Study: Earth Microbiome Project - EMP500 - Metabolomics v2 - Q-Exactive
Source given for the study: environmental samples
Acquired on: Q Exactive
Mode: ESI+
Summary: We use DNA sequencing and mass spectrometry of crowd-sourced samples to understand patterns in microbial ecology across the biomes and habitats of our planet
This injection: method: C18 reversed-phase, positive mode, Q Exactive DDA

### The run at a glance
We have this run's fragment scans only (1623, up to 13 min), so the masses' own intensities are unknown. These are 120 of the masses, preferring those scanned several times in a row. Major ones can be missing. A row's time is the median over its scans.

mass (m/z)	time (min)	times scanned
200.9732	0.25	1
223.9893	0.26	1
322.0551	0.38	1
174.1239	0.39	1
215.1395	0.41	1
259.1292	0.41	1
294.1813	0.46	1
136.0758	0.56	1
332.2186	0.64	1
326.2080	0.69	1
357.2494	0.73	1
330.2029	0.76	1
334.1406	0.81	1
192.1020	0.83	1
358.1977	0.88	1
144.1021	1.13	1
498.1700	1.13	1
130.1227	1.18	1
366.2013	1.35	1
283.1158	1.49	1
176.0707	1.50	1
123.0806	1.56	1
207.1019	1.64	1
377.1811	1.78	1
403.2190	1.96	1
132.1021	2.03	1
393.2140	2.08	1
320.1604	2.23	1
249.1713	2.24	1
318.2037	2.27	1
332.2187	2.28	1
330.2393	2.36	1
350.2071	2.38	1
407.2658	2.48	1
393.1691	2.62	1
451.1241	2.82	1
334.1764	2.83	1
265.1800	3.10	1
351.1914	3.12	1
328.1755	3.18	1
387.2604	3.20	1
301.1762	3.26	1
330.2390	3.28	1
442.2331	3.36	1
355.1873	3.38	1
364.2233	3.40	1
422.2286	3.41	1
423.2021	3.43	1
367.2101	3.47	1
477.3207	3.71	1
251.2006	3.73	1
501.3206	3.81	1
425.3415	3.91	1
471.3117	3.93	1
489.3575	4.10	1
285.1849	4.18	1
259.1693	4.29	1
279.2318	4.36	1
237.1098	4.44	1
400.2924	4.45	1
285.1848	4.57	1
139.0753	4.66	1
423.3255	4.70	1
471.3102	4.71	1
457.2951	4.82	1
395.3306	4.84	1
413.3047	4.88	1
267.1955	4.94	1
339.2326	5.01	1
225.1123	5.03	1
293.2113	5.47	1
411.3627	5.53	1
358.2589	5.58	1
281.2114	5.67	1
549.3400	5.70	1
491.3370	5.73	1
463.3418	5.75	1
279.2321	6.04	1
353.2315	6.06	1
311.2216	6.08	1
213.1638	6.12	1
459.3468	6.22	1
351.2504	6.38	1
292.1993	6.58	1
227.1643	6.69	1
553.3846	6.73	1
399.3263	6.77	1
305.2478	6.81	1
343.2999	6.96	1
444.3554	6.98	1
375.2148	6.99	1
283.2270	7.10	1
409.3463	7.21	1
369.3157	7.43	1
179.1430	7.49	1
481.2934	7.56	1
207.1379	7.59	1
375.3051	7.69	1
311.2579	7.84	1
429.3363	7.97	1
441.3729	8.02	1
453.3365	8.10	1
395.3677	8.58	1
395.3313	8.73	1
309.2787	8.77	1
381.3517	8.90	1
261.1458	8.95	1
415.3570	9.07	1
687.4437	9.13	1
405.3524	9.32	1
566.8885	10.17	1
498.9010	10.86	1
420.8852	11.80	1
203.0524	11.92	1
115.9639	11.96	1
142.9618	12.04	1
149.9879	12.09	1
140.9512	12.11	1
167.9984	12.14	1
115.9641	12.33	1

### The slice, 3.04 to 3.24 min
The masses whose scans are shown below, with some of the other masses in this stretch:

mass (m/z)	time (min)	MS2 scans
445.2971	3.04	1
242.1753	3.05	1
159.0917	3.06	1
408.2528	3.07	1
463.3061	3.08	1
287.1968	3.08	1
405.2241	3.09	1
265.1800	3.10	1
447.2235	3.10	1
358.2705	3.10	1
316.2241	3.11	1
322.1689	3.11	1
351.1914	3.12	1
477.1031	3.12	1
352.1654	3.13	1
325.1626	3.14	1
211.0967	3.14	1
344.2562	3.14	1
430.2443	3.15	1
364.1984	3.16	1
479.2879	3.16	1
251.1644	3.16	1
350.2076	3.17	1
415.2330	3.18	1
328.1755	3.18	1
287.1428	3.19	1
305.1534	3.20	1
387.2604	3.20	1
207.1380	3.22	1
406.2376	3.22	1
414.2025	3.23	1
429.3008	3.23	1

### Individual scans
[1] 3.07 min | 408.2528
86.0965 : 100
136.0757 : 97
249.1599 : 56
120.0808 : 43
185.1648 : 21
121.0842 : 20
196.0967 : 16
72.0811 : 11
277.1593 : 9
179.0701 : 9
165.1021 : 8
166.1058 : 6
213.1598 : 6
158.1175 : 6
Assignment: Fragments with one fitting formula: 165.1021 C9H13N2O+, 158.1175 C8H16NO2+, 136.0757 C8H10NO+, 120.0808 C8H10N+, 86.0965 C5H12N+, 72.0811 C4H10N+. Formula: undetermined. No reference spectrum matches.

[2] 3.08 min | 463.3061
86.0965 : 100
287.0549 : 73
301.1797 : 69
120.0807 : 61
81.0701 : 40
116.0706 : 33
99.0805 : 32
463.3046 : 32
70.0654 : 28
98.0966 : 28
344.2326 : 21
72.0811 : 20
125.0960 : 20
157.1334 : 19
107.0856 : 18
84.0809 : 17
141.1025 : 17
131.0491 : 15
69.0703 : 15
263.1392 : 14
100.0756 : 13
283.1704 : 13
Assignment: Fragments with one fitting formula: 157.1334 C8H17N2O+, 141.1025 C7H13N2O+, 125.0960 C8H13O+, 120.0807 C8H10N+, 116.0706 C5H10NO2+, 107.0856 C8H11+, 100.0756 C5H10NO+, 99.0805 C6H11O+, 98.0966 C6H12N+, 86.0965 C5H12N+, 84.0809 C5H10N+, 81.0701 C6H9+, 72.0811 C4H10N+, 70.0654 C4H8N+, 69.0703 C5H9+. Formula: undetermined. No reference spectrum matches.

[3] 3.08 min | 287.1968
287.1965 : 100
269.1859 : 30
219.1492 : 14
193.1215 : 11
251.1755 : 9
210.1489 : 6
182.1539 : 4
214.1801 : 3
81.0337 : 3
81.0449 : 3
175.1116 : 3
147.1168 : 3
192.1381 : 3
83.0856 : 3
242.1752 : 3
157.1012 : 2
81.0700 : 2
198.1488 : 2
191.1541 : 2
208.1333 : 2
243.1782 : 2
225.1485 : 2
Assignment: Best ion formula, uncertain: C14H27N2O4+.
Peaks: 287.1965: C14H27N2O4+ precursor; 269.1859: C14H25N2O3+ loss of H2O; 251.1755: C14H23N2O2+ loss of 2 H2O; 242.1752: C13H24NO3+ loss of CH3NO; 225.1485: C13H21O3+ loss of CH6N2O; 219.1492: C13H19N2O+; 214.1801: C12H24NO2+ loss of C2H3NO2; 210.1489: C12H20NO2+ loss of C2H7NO2; 208.1333: C12H18NO2+; 198.1488: C11H20NO2+ loss of C3H7NO2; 193.1215: C12H17O2+; 192.1381: C12H18NO+; 191.1541: C12H19N2+; 182.1539: C11H20NO+; 175.1116: C12H15O+; 157.1012: C12H13+; 83.0856: C6H11+; 81.0700: C6H9+; 81.0449: C4H5N2+; 81.0337: C5H5O+

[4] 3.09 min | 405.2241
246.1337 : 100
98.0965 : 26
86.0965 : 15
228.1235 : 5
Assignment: Candidate ion formulas, none certain: C18H33N2O8+ 0.80. The first would be C18H32N2O8 as [M+H]+. Under C18H33N2O8+: peaks explained: 246.1337 C11H20NO5+, 228.1235 C11H18NO4+, 98.0965 C6H12N+, 86.0965 C5H12N+. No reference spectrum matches.

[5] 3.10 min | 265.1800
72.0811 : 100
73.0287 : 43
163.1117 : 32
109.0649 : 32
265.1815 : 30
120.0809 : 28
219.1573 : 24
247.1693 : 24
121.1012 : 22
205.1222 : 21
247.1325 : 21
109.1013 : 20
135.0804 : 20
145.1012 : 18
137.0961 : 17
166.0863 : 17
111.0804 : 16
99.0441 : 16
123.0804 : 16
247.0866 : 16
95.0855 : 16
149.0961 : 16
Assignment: Losses from the precursor: H2O to 247.1693. Fragments with one fitting formula: 163.1117 C11H15O+, 149.0961 C10H13O+, 137.0961 C9H13O+, 135.0804 C9H11O+, 123.0804 C8H11O+, 111.0804 C7H11O+, 109.1013 C8H13+, 109.0649 C7H9O+, 99.0441 C5H7O2+, 95.0855 C7H11+, 73.0287 C3H5O2+, 72.0811 C4H10N+. Formula: undetermined. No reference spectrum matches.

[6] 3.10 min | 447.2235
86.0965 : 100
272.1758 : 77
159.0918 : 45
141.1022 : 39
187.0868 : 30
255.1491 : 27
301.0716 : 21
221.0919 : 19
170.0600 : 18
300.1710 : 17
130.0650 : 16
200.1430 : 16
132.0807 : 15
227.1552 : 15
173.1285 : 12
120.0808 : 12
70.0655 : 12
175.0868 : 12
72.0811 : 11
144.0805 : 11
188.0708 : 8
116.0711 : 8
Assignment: Tentatively CCC(C)C(N)C(=O)NC(Cc1c[nH]c2ccccc12)C(=O)NC(CCC(=O)O)C(=O)O or a related isomer (C22H30N4O6, [M+H]+). Likely class: Polypeptides.
Candidates for C22H30N4O6 [M+H]+, with the chance of each: CCC(C)C(N)C(=O)NC(Cc1c[nH]c2ccccc12)C(=O)NC(CCC(=O)O)C(=O)O, p=16%; CC(C)CC(N)C(=O)NC(Cc1c[nH]c2ccccc12)C(=O)NC(CCC(=O)O)C(=O)O, p=5%; other, p=79%
Peaks: 301.0716: C16H13O6+; 300.1710: C17H22N3O2+; 272.1758: C16H22N3O+; 255.1491: C16H19N2O+; 227.1552: C15H19N2+; 221.0919: C11H13N2O3+; 200.1430: C14H18N+; 188.0708: C11H10NO2+; 187.0868: C11H11N2O+; 175.0868: C10H11N2O+; 173.1285: C8H17N2O2+; 170.0600: C11H8NO+; 159.0918: C10H11N2+; 144.0805: C10H10N+; 141.1022: C7H13N2O+; 132.0807: C9H10N+; 130.0650: C9H8N+; 120.0808: C8H10N+; 116.0711: C5H10NO2+; 86.0965: C5H12N+; 72.0811: C4H10N+; 70.0655: C4H8N+

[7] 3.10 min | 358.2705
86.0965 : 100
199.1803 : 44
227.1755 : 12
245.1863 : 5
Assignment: C18H36N3O4+; most likely C18H35N3O4 as [M+H]+. No structure assigned.
Candidates for C18H35N3O4 [M+H]+, with the chance of each: Leu-leu-leu, CC(C)CC(N)C(=O)NC(CC(C)C)C(=O)NC(CC(C)C)C(=O)O, p=15%; Ile-Ile-Ile, CCC(C)C(N)C(=O)NC(C(=O)NC(C(=O)O)C(C)CC)C(C)CC, p=4%; other, p=81%
Peaks: 245.1863: C12H25N2O3+; 227.1755: C12H23N2O2+; 199.1803: C11H23N2O+; 86.0965: C5H12N+

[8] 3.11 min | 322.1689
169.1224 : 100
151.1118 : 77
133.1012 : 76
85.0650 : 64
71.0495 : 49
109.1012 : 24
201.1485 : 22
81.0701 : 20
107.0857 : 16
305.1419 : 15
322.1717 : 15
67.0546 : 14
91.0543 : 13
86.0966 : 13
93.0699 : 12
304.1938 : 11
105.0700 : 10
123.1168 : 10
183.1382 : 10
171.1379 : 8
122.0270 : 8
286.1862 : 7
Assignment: Best ion formula, uncertain: C14H28NO5S+.
Peaks: 322.1717: C14H28NO5S+ precursor; 305.1419: C14H25O5S+ loss of NH3; 201.1485: C11H21O3+; 183.1382: C11H19O2+; 171.1379: C10H19O2+; 169.1224: C10H17O2+; 151.1118: C10H15O+; 123.1168: C9H15+; 122.0270: C3H8NO2S+; 109.1012: C8H13+; 107.0857: C8H11+; 105.0700: C8H9+; 93.0699: C7H9+; 91.0543: C7H7+; 86.0966: C5H12N+; 85.0650: C5H9O+; 81.0701: C6H9+; 71.0495: C4H7O+; 67.0546: C5H7+

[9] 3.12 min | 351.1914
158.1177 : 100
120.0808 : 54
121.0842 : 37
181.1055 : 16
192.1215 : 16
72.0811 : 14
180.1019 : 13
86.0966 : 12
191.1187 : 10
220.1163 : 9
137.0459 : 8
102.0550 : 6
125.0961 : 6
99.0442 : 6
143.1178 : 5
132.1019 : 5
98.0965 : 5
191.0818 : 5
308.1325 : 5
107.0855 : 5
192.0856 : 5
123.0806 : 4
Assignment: C18H27N2O5+; most likely C18H26N2O5 as [M+H]+. No structure assigned. Likely class: Carboxylic acids and derivatives.
Candidates for C18H26N2O5 [M+H]+, with the chance of each: CC(C)CC(NC(C)C(=O)NC(Cc1ccccc1)C(=O)O)C(=O)O, p=14%; CC(C)CC(NC(C)C(=O)O)C(=O)NC(Cc1ccccc1)C(=O)O, p=4%; COC(=O)CNC(CC(C)C)C(=O)NC(Cc1ccccc1)C(=O)O, p=3%; CC(C)CC(NC(=O)C(C)O)C(=O)NC(Cc1ccccc1)C(=O)O (in silico), p=3%; other, p=76%
Peaks: 191.1187: C11H15N2O+; 191.0818: C10H11N2O2+; 180.1019: C10H14NO2+; 158.1177: C8H16NO2+; 143.1178: C7H15N2O+; 132.1019: C6H14NO2+; 125.0961: C8H13O+; 123.0806: C8H11O+; 120.0808: C8H10N+; 107.0855: C8H11+; 102.0550: C4H8NO2+; 99.0442: C5H7O2+; 98.0965: C6H12N+; 86.0966: C5H12N+; 72.0811: C4H10N+

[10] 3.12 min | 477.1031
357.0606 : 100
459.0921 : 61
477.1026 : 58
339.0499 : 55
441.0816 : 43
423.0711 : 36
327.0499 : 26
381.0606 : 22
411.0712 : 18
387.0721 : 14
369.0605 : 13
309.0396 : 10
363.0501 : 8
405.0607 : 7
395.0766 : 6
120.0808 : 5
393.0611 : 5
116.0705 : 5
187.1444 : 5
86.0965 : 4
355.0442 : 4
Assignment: The ion is C22H21O12+.
Peaks: 477.1026: C22H21O12+ precursor; 459.0921: C22H19O11+ loss of H2O; 441.0816: C22H17O10+ loss of 2 H2O; 423.0711: C22H15O9+ loss of 3 H2O; 411.0712: C21H15O9+; 405.0607: C22H13O8+; 395.0766: C21H15O8+; 393.0611: C21H13O8+; 387.0721: C19H15O9+ loss of C3H6O3; 381.0606: C20H13O8+; 369.0605: C19H13O8+; 363.0501: C20H11O7+; 357.0606: C18H13O8+; 355.0442: C18H11O8+; 339.0499: C18H11O7+; 327.0499: C17H11O7+; 309.0396: C17H9O6+

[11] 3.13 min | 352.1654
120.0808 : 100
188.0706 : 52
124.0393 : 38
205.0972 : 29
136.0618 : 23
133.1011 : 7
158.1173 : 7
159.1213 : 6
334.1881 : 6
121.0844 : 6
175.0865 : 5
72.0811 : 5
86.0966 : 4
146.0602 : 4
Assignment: Formula C20H21N3O3, ion [M+H]+. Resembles H-phe-trp-oh (NC(Cc1ccccc1)C(=O)NC(Cc1c[nH]c2ccccc12)C(=O)O) but not peak for peak; possibly an isomer. Compound class: Organic acids and derivatives > Carboxylic acids and derivatives.
Peaks: 205.0972: C11H13N2O2+; 188.0706: C11H10NO2+; 175.0865: C10H11N2O+; 158.1173: C8H16NO2+; 146.0602: C9H8NO+; 120.0808: C8H10N+; 86.0966: C5H12N+; 72.0811: C4H10N+

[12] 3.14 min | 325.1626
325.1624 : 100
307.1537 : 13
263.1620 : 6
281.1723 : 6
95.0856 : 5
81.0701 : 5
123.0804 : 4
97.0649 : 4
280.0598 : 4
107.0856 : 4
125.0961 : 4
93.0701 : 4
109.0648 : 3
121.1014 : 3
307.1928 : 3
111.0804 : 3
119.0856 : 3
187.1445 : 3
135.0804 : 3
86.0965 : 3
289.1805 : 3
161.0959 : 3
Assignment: Losses from the precursor: CO2 to 281.1723. Fragments with one fitting formula: 135.0804 C9H11O+, 125.0961 C8H13O+, 123.0804 C8H11O+, 119.0856 C9H11+, 111.0804 C7H11O+, 109.0648 C7H9O+, 107.0856 C8H11+, 97.0649 C6H9O+, 95.0856 C7H11+, 93.0701 C7H9+, 86.0965 C5H12N+, 81.0701 C6H9+. Formula: undetermined. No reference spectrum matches.

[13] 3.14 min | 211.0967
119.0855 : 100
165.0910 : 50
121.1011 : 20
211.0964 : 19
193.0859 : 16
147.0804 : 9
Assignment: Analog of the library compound (CC(C(=O)O)=C1CCC2(C)CCC(O)C(C)C2C1=O); mass difference -56.0626, -C4H8. So [M+H]+ of C11H14O4. Treat the relationship as a lead only.
Peaks: 211.0964: C11H15O4+ precursor; 193.0859: C11H13O3+ loss of H2O; 165.0910: C10H13O2+ loss of CH2O2; 147.0804: C10H11O+ loss of CH2O2 + H2O; 119.0855: C9H11+ loss of C2H4O4

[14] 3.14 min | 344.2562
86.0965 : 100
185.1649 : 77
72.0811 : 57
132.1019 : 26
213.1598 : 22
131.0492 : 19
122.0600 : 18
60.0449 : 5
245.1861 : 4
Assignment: C17H34N3O4+; most likely C17H33N3O4 as [M+H]+. No structure assigned. Likely class: Polypeptides.
Candidates for C17H33N3O4 [M+H]+, with the chance of each: Val-Ile-Ile, CCC(C)C(NC(=O)C(NC(=O)C(N)C(C)C)C(C)CC)C(=O)O, p=6%; Val-Ile-Leu, CCC(C)C(NC(=O)C(N)C(C)C)C(=O)NC(CC(C)C)C(=O)O, p=4%; Val-Leu-Ile, CCC(C)C(NC(=O)C(CC(C)C)NC(=O)C(N)C(C)C)C(=O)O, p=3%; other, p=87%
Peaks: 245.1861: C12H25N2O3+ loss of C5H9NO; 213.1598: C11H21N2O2+; 185.1649: C10H21N2O+; 132.1019: C6H14NO2+; 131.0492: C9H7O+; 122.0600: C7H8NO+; 86.0965: C5H12N+; 72.0811: C4H10N+; 60.0449: C2H6NO+

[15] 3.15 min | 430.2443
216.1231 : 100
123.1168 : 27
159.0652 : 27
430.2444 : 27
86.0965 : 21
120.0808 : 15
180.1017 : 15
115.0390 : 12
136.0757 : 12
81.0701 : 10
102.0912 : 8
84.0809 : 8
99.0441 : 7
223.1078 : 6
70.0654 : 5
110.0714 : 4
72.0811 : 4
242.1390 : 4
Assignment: Best ion formula, uncertain: C21H36NO8+.
Candidates for C21H35NO8 [M+H]+, with the chance of each: CC1(C)CC(OC(=O)CCCC(=O)O)CC(C)(C)N1CCOC(=O)CCCC(=O)O (in silico), p=14%; other, p=86%
Peaks: 430.2444: C21H36NO8+ precursor; 242.1390: C12H20NO4+; 216.1231: C10H18NO4+; 180.1017: C10H14NO2+; 159.0652: C7H11O4+; 136.0757: C8H10NO+; 123.1168: C9H15+; 120.0808: C8H10N+; 115.0390: C5H7O3+; 102.0912: C5H12NO+; 99.0441: C5H7O2+; 86.0965: C5H12N+; 84.0809: C5H10N+; 81.0701: C6H9+; 72.0811: C4H10N+; 70.0654: C4H8N+

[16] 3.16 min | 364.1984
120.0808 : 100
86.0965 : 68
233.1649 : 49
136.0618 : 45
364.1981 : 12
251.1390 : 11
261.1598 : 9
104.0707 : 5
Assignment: Candidate ion formulas, none certain: C17H26N5O4+ 0.51. The first would be C17H25N5O4 as [M+H]+. Under C17H26N5O4+: fragment formulas: 261.1598 C15H21N2O2+, 251.1390 C13H19N2O3+, 233.1649 C14H21N2O+, 136.0618 C5H6N5+, 120.0808 C8H10N+, 104.0707 C4H10NO2+, 86.0965 C5H12N+. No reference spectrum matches.

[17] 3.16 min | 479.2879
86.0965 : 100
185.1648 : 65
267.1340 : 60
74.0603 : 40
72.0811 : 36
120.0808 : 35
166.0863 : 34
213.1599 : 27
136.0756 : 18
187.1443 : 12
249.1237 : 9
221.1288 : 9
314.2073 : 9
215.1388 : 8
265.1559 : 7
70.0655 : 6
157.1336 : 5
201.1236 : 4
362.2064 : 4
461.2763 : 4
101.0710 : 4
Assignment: C24H39N4O6+; most likely C24H38N4O6 as [M+H]+. No structure assigned. Likely class: Polypeptides.
Peaks: 461.2763: C24H37N4O5+ loss of H2O; 362.2064: C19H28N3O4+; 314.2073: C15H28N3O4+; 267.1340: C13H19N2O4+; 249.1237: C13H17N2O3+; 221.1288: C12H17N2O2+; 215.1388: C10H19N2O3+; 213.1599: C11H21N2O2+; 201.1236: C9H17N2O3+; 187.1443: C9H19N2O2+; 185.1648: C10H21N2O+; 166.0863: C9H12NO2+; 157.1336: C8H17N2O+; 136.0756: C8H10NO+; 120.0808: C8H10N+; 101.0710: C4H9N2O+; 86.0965: C5H12N+; 74.0603: C3H8NO+; 72.0811: C4H10N+; 70.0655: C4H8N+

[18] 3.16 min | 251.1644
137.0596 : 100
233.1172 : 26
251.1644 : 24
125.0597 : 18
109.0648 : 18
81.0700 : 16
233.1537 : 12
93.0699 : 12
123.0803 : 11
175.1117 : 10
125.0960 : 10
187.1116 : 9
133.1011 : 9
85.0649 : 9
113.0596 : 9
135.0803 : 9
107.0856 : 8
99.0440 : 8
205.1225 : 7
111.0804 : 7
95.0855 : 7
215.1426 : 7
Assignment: The ion is C15H23O3+.
Peaks: 251.1644: C15H23O3+ precursor; 233.1537: C15H21O2+ loss of H2O; 215.1426: C15H19O+ loss of 2 H2O; 205.1225: C13H17O2+ loss of C2H6O; 187.1116: C13H15O+; 175.1117: C12H15O+ loss of C3H8O2; 137.0596: C8H9O2+; 135.0803: C9H11O+; 125.0960: C8H13O+; 125.0597: C7H9O2+; 123.0803: C8H11O+; 113.0596: C6H9O2+; 111.0804: C7H11O+; 109.0648: C7H9O+; 107.0856: C8H11+; 99.0440: C5H7O2+; 95.0855: C7H11+; 93.0699: C7H9+; 85.0649: C5H9O+; 81.0700: C6H9+

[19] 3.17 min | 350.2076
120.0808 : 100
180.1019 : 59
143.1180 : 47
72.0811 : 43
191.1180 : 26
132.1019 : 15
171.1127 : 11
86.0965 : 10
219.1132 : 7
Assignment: C18H28N3O4+; most likely C18H27N3O4 as [M+H]+. No structure assigned. Likely class: Polypeptides.
Peaks: 219.1132: C12H15N2O2+; 191.1180: C11H15N2O+; 180.1019: C10H14NO2+; 171.1127: C8H15N2O2+; 143.1180: C7H15N2O+; 132.1019: C6H14NO2+; 120.0808: C8H10N+; 86.0965: C5H12N+; 72.0811: C4H10N+

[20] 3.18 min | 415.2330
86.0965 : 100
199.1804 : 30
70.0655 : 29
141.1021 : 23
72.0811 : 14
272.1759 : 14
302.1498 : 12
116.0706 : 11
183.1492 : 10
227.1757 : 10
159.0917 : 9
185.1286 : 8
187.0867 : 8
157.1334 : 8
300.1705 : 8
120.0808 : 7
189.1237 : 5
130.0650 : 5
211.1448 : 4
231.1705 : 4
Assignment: C22H31N4O4+; most likely C22H30N4O4 as [M+H]+. No structure assigned. Likely class: Carboxylic acids and derivatives.
Peaks: 302.1498: C16H20N3O3+; 300.1705: C17H22N3O2+; 272.1759: C16H22N3O+; 231.1705: C11H23N2O3+; 227.1757: C12H23N2O2+; 211.1448: C11H19N2O2+; 199.1804: C11H23N2O+; 189.1237: C8H17N2O3+; 187.0867: C11H11N2O+; 185.1286: C9H17N2O2+; 183.1492: C10H19N2O+; 159.0917: C10H11N2+; 157.1334: C8H17N2O+; 141.1021: C7H13N2O+; 130.0650: C9H8N+; 120.0808: C8H10N+; 116.0706: C5H10NO2+; 86.0965: C5H12N+; 72.0811: C4H10N+; 70.0655: C4H8N+

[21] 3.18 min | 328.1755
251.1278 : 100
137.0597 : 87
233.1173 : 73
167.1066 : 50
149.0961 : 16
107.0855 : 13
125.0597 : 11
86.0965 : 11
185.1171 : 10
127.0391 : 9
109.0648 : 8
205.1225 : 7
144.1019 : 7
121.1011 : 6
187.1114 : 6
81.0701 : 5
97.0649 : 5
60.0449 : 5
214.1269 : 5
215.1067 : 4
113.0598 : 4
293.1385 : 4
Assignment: The ion is C16H26NO6+.
Peaks: 293.1385: C16H21O5+ loss of H2O + NH3; 251.1278: C14H19O4+ loss of C2H7NO2; 233.1173: C14H17O3+; 215.1067: C14H15O2+; 205.1225: C13H17O2+; 187.1114: C13H15O+; 185.1171: C10H17O3+; 167.1066: C10H15O2+; 149.0961: C10H13O+; 137.0597: C8H9O2+; 127.0391: C6H7O3+; 125.0597: C7H9O2+; 113.0598: C6H9O2+; 109.0648: C7H9O+; 107.0855: C8H11+; 97.0649: C6H9O+; 81.0701: C6H9+

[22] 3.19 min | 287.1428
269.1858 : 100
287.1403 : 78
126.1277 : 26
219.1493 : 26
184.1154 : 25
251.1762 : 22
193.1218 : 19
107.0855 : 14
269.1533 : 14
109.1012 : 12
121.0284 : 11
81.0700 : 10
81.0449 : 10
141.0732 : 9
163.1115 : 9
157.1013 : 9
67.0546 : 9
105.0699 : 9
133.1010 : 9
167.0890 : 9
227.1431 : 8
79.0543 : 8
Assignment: Fragments with one fitting formula: 163.1115 C11H15O+, 126.1277 C8H16N+, 109.1012 C8H13+, 107.0855 C8H11+, 105.0699 C8H9+, 81.0700 C6H9+, 81.0449 C4H5N2+, 79.0543 C6H7+, 67.0546 C5H7+. Formula: undetermined. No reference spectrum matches.

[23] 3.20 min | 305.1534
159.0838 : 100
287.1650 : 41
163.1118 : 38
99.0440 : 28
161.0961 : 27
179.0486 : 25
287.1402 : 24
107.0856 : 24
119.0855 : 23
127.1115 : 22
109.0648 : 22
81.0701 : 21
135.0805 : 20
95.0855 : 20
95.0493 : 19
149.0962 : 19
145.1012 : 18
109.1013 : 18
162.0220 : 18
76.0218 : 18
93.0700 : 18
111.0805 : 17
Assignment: Fragments with one fitting formula: 135.0805 C9H11O+, 127.1115 C8H15O+, 119.0855 C9H11+, 111.0805 C7H11O+, 109.1013 C8H13+, 109.0648 C7H9O+, 107.0856 C8H11+, 99.0440 C5H7O2+, 95.0855 C7H11+, 95.0493 C6H7O+, 93.0700 C7H9+, 81.0701 C6H9+. Formula: undetermined. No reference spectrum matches.

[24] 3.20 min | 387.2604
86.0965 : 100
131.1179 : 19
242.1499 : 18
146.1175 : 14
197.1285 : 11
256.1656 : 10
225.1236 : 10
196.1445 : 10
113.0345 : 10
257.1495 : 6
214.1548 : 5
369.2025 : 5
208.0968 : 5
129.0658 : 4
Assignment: C18H35N4O5+; most likely C18H34N4O5 as [M+H]+. No structure assigned.
Peaks: 257.1495: C12H21N2O4+; 256.1656: C12H22N3O3+; 242.1499: C11H20N3O3+; 225.1236: C11H17N2O3+; 214.1548: C10H20N3O2+; 208.0968: C11H14NO3+; 197.1285: C10H17N2O2+; 196.1445: C10H18N3O+; 146.1175: C7H16NO2+; 131.1179: C6H15N2O+; 129.0658: C5H9N2O2+; 113.0345: C4H5N2O2+; 86.0965: C5H12N+

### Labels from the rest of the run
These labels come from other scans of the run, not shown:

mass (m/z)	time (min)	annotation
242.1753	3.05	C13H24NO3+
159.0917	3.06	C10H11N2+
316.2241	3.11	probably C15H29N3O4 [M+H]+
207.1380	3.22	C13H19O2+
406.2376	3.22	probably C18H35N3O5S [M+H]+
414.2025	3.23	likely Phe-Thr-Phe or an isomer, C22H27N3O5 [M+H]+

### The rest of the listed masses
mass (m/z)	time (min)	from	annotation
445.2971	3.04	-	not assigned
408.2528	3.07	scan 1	not assigned
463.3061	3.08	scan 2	not assigned
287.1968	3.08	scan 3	tentatively C14H27N2O4+
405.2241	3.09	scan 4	not assigned
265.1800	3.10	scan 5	not assigned
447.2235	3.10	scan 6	tentatively CCC(C)C(N)C(=O)NC(Cc1c[nH]c2ccccc12)C(=O)NC(CCC(=O)O)C(=O)O or an isomer, C22H30N4O6 [M+H]+
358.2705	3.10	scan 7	probably C18H35N3O4 [M+H]+
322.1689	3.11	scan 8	tentatively C14H28NO5S+
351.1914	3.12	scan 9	probably C18H26N2O5 [M+H]+
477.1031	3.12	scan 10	C22H21O12+
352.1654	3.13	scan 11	tentatively H-phe-trp-oh or an isomer, C20H21N3O3 [M+H]+
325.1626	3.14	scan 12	not assigned
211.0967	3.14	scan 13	probably C11H14O4 [M+H]+
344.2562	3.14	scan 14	probably C17H33N3O4 [M+H]+
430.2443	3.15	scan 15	tentatively C21H36NO8+
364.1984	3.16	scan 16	not assigned
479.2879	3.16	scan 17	probably C24H38N4O6 [M+H]+
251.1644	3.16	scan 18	C15H23O3+
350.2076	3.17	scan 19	probably C18H27N3O4 [M+H]+
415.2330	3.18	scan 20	probably C22H30N4O4 [M+H]+
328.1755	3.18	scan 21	C16H26NO6+
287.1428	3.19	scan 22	not assigned
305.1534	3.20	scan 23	not assigned
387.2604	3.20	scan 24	probably C18H34N4O5 [M+H]+
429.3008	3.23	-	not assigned